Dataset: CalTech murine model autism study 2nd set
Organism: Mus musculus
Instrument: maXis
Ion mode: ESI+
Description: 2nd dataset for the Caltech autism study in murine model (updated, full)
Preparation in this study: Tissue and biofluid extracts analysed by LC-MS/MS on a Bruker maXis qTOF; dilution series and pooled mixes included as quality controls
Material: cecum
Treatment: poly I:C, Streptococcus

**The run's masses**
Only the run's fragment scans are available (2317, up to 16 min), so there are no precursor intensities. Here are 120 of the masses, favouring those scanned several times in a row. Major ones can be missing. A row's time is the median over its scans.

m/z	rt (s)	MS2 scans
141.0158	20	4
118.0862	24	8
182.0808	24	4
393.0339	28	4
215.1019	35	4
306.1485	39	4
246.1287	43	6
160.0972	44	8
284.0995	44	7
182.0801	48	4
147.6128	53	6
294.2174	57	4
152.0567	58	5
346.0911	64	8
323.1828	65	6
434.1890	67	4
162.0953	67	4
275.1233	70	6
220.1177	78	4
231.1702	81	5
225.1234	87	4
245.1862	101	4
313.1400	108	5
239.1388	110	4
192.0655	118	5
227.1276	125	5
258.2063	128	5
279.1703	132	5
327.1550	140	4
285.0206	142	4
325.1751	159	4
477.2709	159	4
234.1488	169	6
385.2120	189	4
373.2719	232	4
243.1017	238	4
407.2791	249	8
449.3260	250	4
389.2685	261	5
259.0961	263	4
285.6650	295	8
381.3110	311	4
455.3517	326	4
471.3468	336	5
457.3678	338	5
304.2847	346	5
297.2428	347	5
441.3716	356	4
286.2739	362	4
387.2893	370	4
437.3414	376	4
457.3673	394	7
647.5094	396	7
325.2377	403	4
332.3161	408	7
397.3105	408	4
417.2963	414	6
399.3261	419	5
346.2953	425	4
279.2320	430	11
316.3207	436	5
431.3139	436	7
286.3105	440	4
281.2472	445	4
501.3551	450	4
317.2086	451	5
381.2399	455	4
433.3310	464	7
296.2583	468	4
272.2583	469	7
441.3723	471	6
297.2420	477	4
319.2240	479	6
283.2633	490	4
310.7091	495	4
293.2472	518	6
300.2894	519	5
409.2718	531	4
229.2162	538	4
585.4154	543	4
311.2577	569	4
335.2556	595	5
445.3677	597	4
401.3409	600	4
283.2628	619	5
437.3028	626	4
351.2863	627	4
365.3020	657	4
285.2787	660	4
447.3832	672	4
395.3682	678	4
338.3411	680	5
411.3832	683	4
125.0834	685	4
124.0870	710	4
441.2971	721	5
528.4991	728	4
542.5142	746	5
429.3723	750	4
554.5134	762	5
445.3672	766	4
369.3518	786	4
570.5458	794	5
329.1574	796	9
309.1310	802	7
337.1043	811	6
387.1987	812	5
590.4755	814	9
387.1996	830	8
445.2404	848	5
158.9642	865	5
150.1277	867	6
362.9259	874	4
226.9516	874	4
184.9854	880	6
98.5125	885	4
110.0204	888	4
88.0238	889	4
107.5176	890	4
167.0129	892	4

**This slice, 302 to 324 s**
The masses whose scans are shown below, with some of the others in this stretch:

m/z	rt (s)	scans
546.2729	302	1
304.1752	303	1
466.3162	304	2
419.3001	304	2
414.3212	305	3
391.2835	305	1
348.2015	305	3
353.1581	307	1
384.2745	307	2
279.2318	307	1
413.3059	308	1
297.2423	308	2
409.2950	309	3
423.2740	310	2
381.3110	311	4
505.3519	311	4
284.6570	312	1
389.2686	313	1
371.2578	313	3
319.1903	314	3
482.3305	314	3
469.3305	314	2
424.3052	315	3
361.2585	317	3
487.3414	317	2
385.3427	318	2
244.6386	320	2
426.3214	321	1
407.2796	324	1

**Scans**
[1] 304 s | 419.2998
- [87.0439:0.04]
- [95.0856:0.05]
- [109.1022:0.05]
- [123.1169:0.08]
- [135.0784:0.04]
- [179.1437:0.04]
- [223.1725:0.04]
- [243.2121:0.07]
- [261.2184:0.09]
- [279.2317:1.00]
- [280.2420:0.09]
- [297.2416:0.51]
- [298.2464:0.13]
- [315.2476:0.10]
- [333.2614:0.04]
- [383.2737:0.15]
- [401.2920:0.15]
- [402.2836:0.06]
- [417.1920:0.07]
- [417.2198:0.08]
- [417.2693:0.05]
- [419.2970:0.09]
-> Fragments with one fitting formula: 123.1169 C9H15+, 95.0856 C7H11+. No confident formula. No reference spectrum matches.

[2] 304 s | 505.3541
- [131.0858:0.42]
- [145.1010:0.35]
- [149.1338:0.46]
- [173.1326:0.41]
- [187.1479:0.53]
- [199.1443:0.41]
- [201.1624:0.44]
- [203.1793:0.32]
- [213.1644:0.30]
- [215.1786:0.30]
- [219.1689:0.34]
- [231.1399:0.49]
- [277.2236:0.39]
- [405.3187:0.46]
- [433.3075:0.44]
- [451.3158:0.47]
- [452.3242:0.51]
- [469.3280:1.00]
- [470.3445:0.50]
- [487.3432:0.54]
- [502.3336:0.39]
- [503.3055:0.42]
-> Likely formula C30H48O6 ([M+H]+, ion C30H49O6+).

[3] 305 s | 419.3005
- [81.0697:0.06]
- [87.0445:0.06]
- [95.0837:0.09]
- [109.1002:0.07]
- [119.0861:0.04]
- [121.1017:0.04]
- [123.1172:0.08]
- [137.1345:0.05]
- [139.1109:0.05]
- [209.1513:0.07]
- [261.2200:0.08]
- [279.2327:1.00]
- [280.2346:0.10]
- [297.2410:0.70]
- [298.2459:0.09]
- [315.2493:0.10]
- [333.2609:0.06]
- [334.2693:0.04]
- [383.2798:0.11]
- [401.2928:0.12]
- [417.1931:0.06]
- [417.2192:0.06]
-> Precursor loses 2 H2O to 383.2798. Fragments with one fitting formula: 123.1172 C9H15+, 87.0445 C4H7O2+, 81.0697 C6H9+. Tentative formulas, best first: C23H39N4O3+, score 0.09. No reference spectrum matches.

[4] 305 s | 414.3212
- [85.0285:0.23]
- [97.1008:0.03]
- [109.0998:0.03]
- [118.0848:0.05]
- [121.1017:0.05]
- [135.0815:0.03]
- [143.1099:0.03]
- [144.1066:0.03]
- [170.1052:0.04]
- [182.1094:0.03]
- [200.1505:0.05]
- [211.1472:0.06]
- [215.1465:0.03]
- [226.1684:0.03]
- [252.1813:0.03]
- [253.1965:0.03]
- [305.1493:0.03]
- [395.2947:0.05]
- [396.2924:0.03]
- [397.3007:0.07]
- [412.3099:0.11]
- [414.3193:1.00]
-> Best ion formula, uncertain: C23H44NO5+. A better scan would help confirm this.

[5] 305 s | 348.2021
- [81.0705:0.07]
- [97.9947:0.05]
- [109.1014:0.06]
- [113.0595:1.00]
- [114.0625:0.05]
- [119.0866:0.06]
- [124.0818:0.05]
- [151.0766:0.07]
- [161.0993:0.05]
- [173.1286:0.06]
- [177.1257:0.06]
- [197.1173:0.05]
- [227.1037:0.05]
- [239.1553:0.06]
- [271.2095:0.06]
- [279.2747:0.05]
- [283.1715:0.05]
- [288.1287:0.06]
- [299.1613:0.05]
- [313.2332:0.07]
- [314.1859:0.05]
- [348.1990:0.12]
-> Fragments with one fitting formula: 119.0866 C9H11+, 109.1014 C8H13+, 81.0705 C6H9+. No confident formula. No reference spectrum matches.

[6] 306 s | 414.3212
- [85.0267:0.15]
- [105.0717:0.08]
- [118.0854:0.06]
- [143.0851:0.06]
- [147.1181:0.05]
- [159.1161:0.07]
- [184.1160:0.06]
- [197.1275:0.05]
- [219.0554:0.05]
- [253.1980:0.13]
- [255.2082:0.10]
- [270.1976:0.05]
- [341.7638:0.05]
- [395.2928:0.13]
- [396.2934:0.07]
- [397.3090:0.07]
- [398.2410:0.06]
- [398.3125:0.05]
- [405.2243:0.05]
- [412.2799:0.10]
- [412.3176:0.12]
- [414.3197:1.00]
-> Best ion formula, uncertain: C23H44NO5+. A better scan would help confirm this.

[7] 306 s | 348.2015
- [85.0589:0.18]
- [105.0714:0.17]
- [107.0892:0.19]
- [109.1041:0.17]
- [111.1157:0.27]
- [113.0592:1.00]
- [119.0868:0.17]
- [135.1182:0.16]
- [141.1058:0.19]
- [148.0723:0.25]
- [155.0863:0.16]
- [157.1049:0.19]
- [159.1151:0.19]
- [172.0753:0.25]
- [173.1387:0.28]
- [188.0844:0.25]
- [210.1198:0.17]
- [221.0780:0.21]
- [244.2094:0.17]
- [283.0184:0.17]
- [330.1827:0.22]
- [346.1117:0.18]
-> Fragments with one fitting formula: 173.1387 C7H17N4O+, 155.0863 C12H11+, 119.0868 C9H11+, 111.1157 C8H15+. No confident formula. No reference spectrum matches.

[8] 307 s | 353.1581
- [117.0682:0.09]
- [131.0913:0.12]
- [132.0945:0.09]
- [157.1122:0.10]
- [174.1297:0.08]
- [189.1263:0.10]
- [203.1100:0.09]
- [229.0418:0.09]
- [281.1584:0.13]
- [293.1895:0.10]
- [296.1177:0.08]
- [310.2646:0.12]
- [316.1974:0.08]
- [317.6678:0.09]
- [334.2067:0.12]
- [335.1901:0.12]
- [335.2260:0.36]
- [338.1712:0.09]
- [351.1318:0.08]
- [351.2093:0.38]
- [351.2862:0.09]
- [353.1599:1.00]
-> No confident formula. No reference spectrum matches.

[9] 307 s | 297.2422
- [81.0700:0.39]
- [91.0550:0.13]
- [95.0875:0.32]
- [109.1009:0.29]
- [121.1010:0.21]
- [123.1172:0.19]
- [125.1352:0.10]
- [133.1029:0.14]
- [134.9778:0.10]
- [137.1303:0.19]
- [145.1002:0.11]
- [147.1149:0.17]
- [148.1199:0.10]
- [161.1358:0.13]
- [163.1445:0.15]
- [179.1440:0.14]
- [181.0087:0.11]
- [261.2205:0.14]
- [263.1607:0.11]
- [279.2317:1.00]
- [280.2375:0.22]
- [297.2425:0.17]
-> Ion formula C18H33O3+; adduct and structure open.
Assigned peaks: 81.0700 C6H9+; 91.0550 C7H7+; 109.1009 C8H13+; 121.1010 C9H13+; 123.1172 C9H15+; 145.1002 C11H13+; 179.1440 C12H19O+; 261.2205 C18H29O+; 279.2317 C18H31O2+; 297.2425 C18H33O3+ (precursor)

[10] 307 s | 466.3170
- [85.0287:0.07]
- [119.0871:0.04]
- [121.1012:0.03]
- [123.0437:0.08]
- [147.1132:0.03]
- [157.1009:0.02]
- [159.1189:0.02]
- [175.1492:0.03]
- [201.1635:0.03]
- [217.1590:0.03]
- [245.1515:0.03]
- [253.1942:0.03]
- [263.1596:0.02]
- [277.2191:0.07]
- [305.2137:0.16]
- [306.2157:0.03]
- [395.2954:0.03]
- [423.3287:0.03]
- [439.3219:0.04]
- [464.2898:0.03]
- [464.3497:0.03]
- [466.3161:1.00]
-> Best ion formula, uncertain: C26H44NO6+. A better scan would help confirm this.

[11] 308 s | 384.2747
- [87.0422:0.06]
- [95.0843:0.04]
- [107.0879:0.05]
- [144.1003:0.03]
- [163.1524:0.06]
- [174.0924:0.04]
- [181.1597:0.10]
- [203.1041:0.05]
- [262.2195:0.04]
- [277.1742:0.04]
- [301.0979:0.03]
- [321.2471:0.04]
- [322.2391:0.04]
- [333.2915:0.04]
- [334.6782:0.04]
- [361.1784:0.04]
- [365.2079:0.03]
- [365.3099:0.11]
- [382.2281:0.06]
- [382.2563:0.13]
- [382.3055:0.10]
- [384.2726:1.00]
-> Best ion formula, uncertain: C21H38NO5+.

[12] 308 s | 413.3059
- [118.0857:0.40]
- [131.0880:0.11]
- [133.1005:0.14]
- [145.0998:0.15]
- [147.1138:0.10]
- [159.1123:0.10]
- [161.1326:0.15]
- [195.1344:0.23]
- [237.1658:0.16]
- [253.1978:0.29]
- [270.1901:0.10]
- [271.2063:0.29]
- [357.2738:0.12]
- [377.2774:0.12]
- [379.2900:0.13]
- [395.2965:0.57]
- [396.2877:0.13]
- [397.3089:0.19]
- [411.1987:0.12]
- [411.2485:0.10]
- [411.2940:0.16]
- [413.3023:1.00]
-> Likely formula C27H40O3 ([M+H]+, ion C27H41O3+).

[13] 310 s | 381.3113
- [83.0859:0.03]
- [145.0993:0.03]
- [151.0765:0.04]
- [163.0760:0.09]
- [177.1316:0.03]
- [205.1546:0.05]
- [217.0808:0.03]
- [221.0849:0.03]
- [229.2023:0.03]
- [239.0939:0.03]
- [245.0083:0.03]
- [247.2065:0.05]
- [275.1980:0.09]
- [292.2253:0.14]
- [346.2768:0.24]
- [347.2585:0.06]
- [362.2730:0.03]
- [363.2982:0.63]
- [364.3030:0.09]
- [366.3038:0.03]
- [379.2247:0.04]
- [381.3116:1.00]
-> Best ion formula, uncertain: C22H41N2O3+.
Assigned peaks: 83.0859 C6H11+; 151.0765 C9H11O2+; 163.0760 C10H11O2+; 205.1546 C9H21N2O3+; 247.2065 C17H27O+; 292.2253 C18H30NO2+; 363.2982 C22H39N2O2+; 381.3116 C22H41N2O3+ (precursor)

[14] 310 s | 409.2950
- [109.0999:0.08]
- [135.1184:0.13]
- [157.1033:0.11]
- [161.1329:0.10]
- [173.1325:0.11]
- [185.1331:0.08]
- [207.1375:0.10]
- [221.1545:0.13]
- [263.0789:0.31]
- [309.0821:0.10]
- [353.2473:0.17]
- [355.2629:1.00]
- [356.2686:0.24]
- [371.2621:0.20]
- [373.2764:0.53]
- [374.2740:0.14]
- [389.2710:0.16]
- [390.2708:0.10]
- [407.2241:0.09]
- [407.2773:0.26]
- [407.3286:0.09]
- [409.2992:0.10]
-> Ion formula C24H41O5+; adduct and structure open.

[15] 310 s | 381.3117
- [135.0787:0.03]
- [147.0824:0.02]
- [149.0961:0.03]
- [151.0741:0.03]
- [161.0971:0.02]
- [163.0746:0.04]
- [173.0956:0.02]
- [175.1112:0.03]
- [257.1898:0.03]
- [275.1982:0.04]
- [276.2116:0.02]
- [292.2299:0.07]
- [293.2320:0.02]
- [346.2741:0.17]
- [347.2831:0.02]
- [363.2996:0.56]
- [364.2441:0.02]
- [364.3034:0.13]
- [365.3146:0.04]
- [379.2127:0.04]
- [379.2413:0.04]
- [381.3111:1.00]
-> Best ion formula, uncertain: C22H41N2O3+.
Assigned peaks: 149.0961 C10H13O+; 151.0741 C9H11O2+; 163.0746 C10H11O2+; 175.1112 C12H15O+; 346.2741 C22H36NO2+; 363.2996 C22H39N2O2+; 381.3111 C22H41N2O3+ (precursor)

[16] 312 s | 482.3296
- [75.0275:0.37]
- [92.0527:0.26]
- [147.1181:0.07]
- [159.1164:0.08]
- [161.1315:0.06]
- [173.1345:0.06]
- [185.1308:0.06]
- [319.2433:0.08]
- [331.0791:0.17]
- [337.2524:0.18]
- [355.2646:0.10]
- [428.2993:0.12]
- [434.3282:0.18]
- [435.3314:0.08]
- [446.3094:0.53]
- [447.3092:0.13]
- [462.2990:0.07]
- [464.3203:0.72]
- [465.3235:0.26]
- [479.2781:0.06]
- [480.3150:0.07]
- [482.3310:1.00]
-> Likely formula C27H47NO4S ([M+H]+, ion C27H48NO4S+).
Assigned peaks: 75.0275 C3H7S+; 92.0527 C3H10NS+; 159.1164 C12H15+; 161.1315 C12H17+; 173.1345 C10H21S+; 337.2524 C24H33O+; 428.2993 C27H42NOS+; 446.3094 C27H44NO2S+; 464.3203 C27H46NO3S+; 482.3310 C27H48NO4S+ (precursor)
Ranked candidates for C27H47NO4S [M+H]+: CSCCNC(=O)CCC(C)C1CCC2C3C(O)C(O)C4CC(O)CCC4(C)C3CCC12C 0.26; CSCCNC(=O)CCC(C)C1CCC2C3C(O)CC4CC(O)CCC4(C)C3CC(O)C12C 0.11; CSCCNC1CCC2(C)C(C1)CC(O)C1C2CC(O)C2(C)C(C(C)CCC(=O)O)CCC12 0.07; not listed 0.56

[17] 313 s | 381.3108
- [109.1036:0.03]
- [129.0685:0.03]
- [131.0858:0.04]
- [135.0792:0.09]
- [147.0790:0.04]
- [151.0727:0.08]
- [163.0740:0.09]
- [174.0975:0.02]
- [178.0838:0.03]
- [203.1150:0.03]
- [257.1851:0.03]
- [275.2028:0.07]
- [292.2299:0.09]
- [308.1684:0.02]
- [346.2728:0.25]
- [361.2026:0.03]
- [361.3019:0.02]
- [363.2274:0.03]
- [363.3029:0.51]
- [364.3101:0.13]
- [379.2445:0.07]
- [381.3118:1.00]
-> Best ion formula, uncertain: C22H41N2O3+.
Assigned peaks: 131.0858 C10H11+; 135.0792 C9H11O+; 257.1851 C13H25N2O3+; 346.2728 C22H36NO2+; 363.3029 C22H39N2O2+; 364.3101 C22H40N2O2+•; 381.3118 C22H41N2O3+ (precursor)

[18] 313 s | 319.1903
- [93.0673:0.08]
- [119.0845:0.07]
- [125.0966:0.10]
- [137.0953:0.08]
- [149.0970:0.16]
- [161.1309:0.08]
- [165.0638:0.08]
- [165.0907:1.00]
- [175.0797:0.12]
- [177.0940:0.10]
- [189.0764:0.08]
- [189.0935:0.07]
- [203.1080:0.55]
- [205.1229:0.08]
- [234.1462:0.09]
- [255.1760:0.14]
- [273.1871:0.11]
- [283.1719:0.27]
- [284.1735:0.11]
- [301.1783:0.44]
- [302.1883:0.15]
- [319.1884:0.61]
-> Likely formula C19H26O4 ([M+H]+, ion C19H27O4+).
Assigned peaks: 119.0845 C9H11+; 125.0966 C8H13O+; 137.0953 C9H13O+; 149.0970 C10H13O+; 165.0907 C10H13O2+; 203.1080 C13H15O2+; 205.1229 C13H17O2+; 255.1760 C18H23O+; 301.1783 C19H25O3+; 302.1883 C19H26O3+•; 319.1884 C19H27O4+ (precursor)

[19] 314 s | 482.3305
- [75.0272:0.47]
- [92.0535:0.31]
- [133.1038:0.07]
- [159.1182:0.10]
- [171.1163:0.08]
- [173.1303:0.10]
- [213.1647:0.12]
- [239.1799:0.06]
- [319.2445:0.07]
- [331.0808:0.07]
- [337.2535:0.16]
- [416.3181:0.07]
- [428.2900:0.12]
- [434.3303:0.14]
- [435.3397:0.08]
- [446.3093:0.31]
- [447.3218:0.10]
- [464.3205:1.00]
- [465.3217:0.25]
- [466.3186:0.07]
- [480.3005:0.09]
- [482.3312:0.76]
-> Likely formula C27H47NO4S ([M+H]+, ion C27H48NO4S+). A better scan would help confirm this.
Assigned peaks: 75.0272 C3H7S+; 92.0535 C3H10NS+; 133.1038 C7H17S+; 171.1163 C13H15+; 213.1647 C16H21+; 239.1799 C18H23+; 446.3093 C27H44NO2S+; 464.3205 C27H46NO3S+; 482.3312 C27H48NO4S+ (precursor)
Ranked candidates for C27H47NO4S [M+H]+: CSCCNC(=O)CCC(C)C1CCC2C3C(O)C(O)C4CC(O)CCC4(C)C3CCC12C 0.24; CSCCNC(=O)CCC(C)C1CCC2C3C(O)CC4CC(O)CCC4(C)C3CC(O)C12C 0.10; CSCCNC1CCC2(C)C(C1)CC(O)C1C2CC(O)C2(C)C(C(C)CCC(=O)O)CCC12 0.07; not listed 0.59

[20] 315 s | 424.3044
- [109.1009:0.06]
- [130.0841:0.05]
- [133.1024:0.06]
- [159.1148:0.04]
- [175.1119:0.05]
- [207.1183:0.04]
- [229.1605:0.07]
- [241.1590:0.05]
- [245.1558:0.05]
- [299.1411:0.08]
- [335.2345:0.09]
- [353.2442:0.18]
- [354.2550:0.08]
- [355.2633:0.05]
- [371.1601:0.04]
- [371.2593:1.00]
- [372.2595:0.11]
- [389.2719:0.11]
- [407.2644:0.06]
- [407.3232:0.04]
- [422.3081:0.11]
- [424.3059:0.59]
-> Likely formula C24H38O5 ([M+NH4]+, ion C24H42NO5+).
Assigned peaks: 109.1009 C8H13+; 133.1024 C10H13+; 175.1119 C12H15O+; 335.2345 C24H31O+; 371.2593 C24H35O3+; 424.3059 C24H42NO5+ (precursor)
Ranked candidates for C24H38O5 [M+NH4]+: 3-alpha-7-beta-12-keto, CC(CCC(=O)O)C1CCC2C3C(O)CC4CC(O)CCC4(C)C3CC(=O)C12C 0.25; 7-Ketodeoxycholic acid, CC(CCC(=O)O)C1CCC2C3C(=O)CC4CC(O)CCC4(C)C3CC(O)C12C 0.17; CC(CCC(=O)O)C1CCC2C3C(O)CC4CC(O)CCC4(C)C3C(=O)CC12C 0.05; 3-Dehydrocholic acid, CC(CCC(=O)O)C1CCC2C3C(O)CC4CC(=O)CCC4(C)C3CC(O)C12C 0.04; not listed 0.49

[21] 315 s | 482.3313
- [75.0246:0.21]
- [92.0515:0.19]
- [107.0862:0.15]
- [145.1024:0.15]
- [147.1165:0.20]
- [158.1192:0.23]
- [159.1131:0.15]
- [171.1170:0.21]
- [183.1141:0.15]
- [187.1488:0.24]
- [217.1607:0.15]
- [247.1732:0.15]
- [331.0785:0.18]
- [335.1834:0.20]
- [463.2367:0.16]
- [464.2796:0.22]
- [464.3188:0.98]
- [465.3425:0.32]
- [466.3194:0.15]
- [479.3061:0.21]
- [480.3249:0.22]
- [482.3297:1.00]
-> Ion formula C27H48NO4S+; adduct and structure open. A better scan would help confirm this.

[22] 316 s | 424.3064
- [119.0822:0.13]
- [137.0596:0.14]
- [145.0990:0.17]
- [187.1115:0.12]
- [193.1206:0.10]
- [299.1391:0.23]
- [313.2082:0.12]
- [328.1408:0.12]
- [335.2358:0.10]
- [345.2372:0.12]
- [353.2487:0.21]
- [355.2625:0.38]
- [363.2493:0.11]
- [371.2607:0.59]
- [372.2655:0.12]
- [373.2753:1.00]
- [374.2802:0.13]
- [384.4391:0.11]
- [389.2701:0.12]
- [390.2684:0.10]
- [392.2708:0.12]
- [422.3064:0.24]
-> Ion formula C24H42NO5+; adduct and structure open.

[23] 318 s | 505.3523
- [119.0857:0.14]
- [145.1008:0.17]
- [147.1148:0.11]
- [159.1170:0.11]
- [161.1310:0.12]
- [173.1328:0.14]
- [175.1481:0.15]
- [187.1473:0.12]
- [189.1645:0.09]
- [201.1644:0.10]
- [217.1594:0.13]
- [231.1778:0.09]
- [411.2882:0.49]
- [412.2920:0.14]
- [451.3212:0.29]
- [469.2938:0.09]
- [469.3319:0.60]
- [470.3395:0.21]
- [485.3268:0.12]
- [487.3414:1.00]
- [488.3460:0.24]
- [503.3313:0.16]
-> Likely formula C30H48O6 ([M+H]+, ion C30H49O6+).
Assigned peaks: 119.0857 C9H11+; 145.1008 C11H13+; 159.1170 C12H15+; 173.1328 C13H17+; 175.1481 C13H19+; 187.1473 C14H19+; 189.1645 C14H21+; 201.1644 C15H21+; 217.1594 C15H21O+; 411.2882 C27H39O3+; 451.3212 C30H43O3+; 469.3319 C30H45O4+; 470.3395 C30H46O4+•; 487.3414 C30H47O5+

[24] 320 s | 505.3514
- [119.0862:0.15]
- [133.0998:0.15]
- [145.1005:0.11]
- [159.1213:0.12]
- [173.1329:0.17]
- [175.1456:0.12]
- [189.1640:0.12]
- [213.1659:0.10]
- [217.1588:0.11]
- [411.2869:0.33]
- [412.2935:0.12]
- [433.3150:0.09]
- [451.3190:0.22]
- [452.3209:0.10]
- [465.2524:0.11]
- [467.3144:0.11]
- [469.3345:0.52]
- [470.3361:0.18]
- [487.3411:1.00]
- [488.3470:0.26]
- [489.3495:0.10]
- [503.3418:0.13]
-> Likely formula C30H48O6 ([M+H]+, ion C30H49O6+).
Assigned peaks: 119.0862 C9H11+; 145.1005 C11H13+; 173.1329 C13H17+; 189.1640 C14H21+; 217.1588 C15H21O+; 411.2869 C27H39O3+; 451.3190 C30H43O3+; 469.3345 C30H45O4+; 487.3411 C30H47O5+

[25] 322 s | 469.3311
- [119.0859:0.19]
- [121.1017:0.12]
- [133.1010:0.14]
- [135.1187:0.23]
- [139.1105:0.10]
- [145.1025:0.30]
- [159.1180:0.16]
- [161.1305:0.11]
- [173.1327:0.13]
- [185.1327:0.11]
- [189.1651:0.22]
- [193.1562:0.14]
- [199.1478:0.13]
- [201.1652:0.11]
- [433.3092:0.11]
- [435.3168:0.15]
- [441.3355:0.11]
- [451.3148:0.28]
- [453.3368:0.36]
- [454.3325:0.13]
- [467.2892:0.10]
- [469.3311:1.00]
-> Ion formula C30H45O4+; adduct and structure open.

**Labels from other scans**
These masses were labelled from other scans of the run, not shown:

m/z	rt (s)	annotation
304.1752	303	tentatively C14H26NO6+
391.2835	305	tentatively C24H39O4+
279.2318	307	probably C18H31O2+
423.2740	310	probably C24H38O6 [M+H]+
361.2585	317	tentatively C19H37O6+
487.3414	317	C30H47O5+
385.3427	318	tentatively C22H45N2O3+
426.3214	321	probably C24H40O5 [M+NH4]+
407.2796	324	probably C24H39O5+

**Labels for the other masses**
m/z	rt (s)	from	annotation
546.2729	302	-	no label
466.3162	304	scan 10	tentatively C26H44NO6+
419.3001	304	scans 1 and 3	no label
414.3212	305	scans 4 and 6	tentatively C23H44NO5+
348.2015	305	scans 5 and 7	no label
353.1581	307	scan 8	no label
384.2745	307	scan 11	tentatively C21H38NO5+
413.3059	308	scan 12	probably C27H40O3 [M+H]+
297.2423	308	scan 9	C18H33O3+
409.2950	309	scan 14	probably C24H41O5+
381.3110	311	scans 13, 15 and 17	tentatively C22H41N2O3+
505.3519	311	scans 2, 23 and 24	probably C30H48O6 [M+H]+
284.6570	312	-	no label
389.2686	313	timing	probably [M+H-H2O]+ of the molecule that gives 424.3052 (C24H38O5)
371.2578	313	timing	probably [M+H-2H2O]+ of the molecule that gives 424.3052 (C24H38O5)
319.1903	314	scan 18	probably C19H26O4 [M+H]+
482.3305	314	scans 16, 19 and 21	probably C27H47NO4S [M+H]+
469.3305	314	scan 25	probably C30H45O4+
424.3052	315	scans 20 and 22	probably C24H38O5 [M+NH4]+
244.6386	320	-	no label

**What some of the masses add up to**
- At 315 s, 3 masses probably come from one molecule, C24H38O5: 424.3052 [M+NH4]+, 389.2686 [M+H-H2O]+ and 371.2578 [M+H-2H2O]+.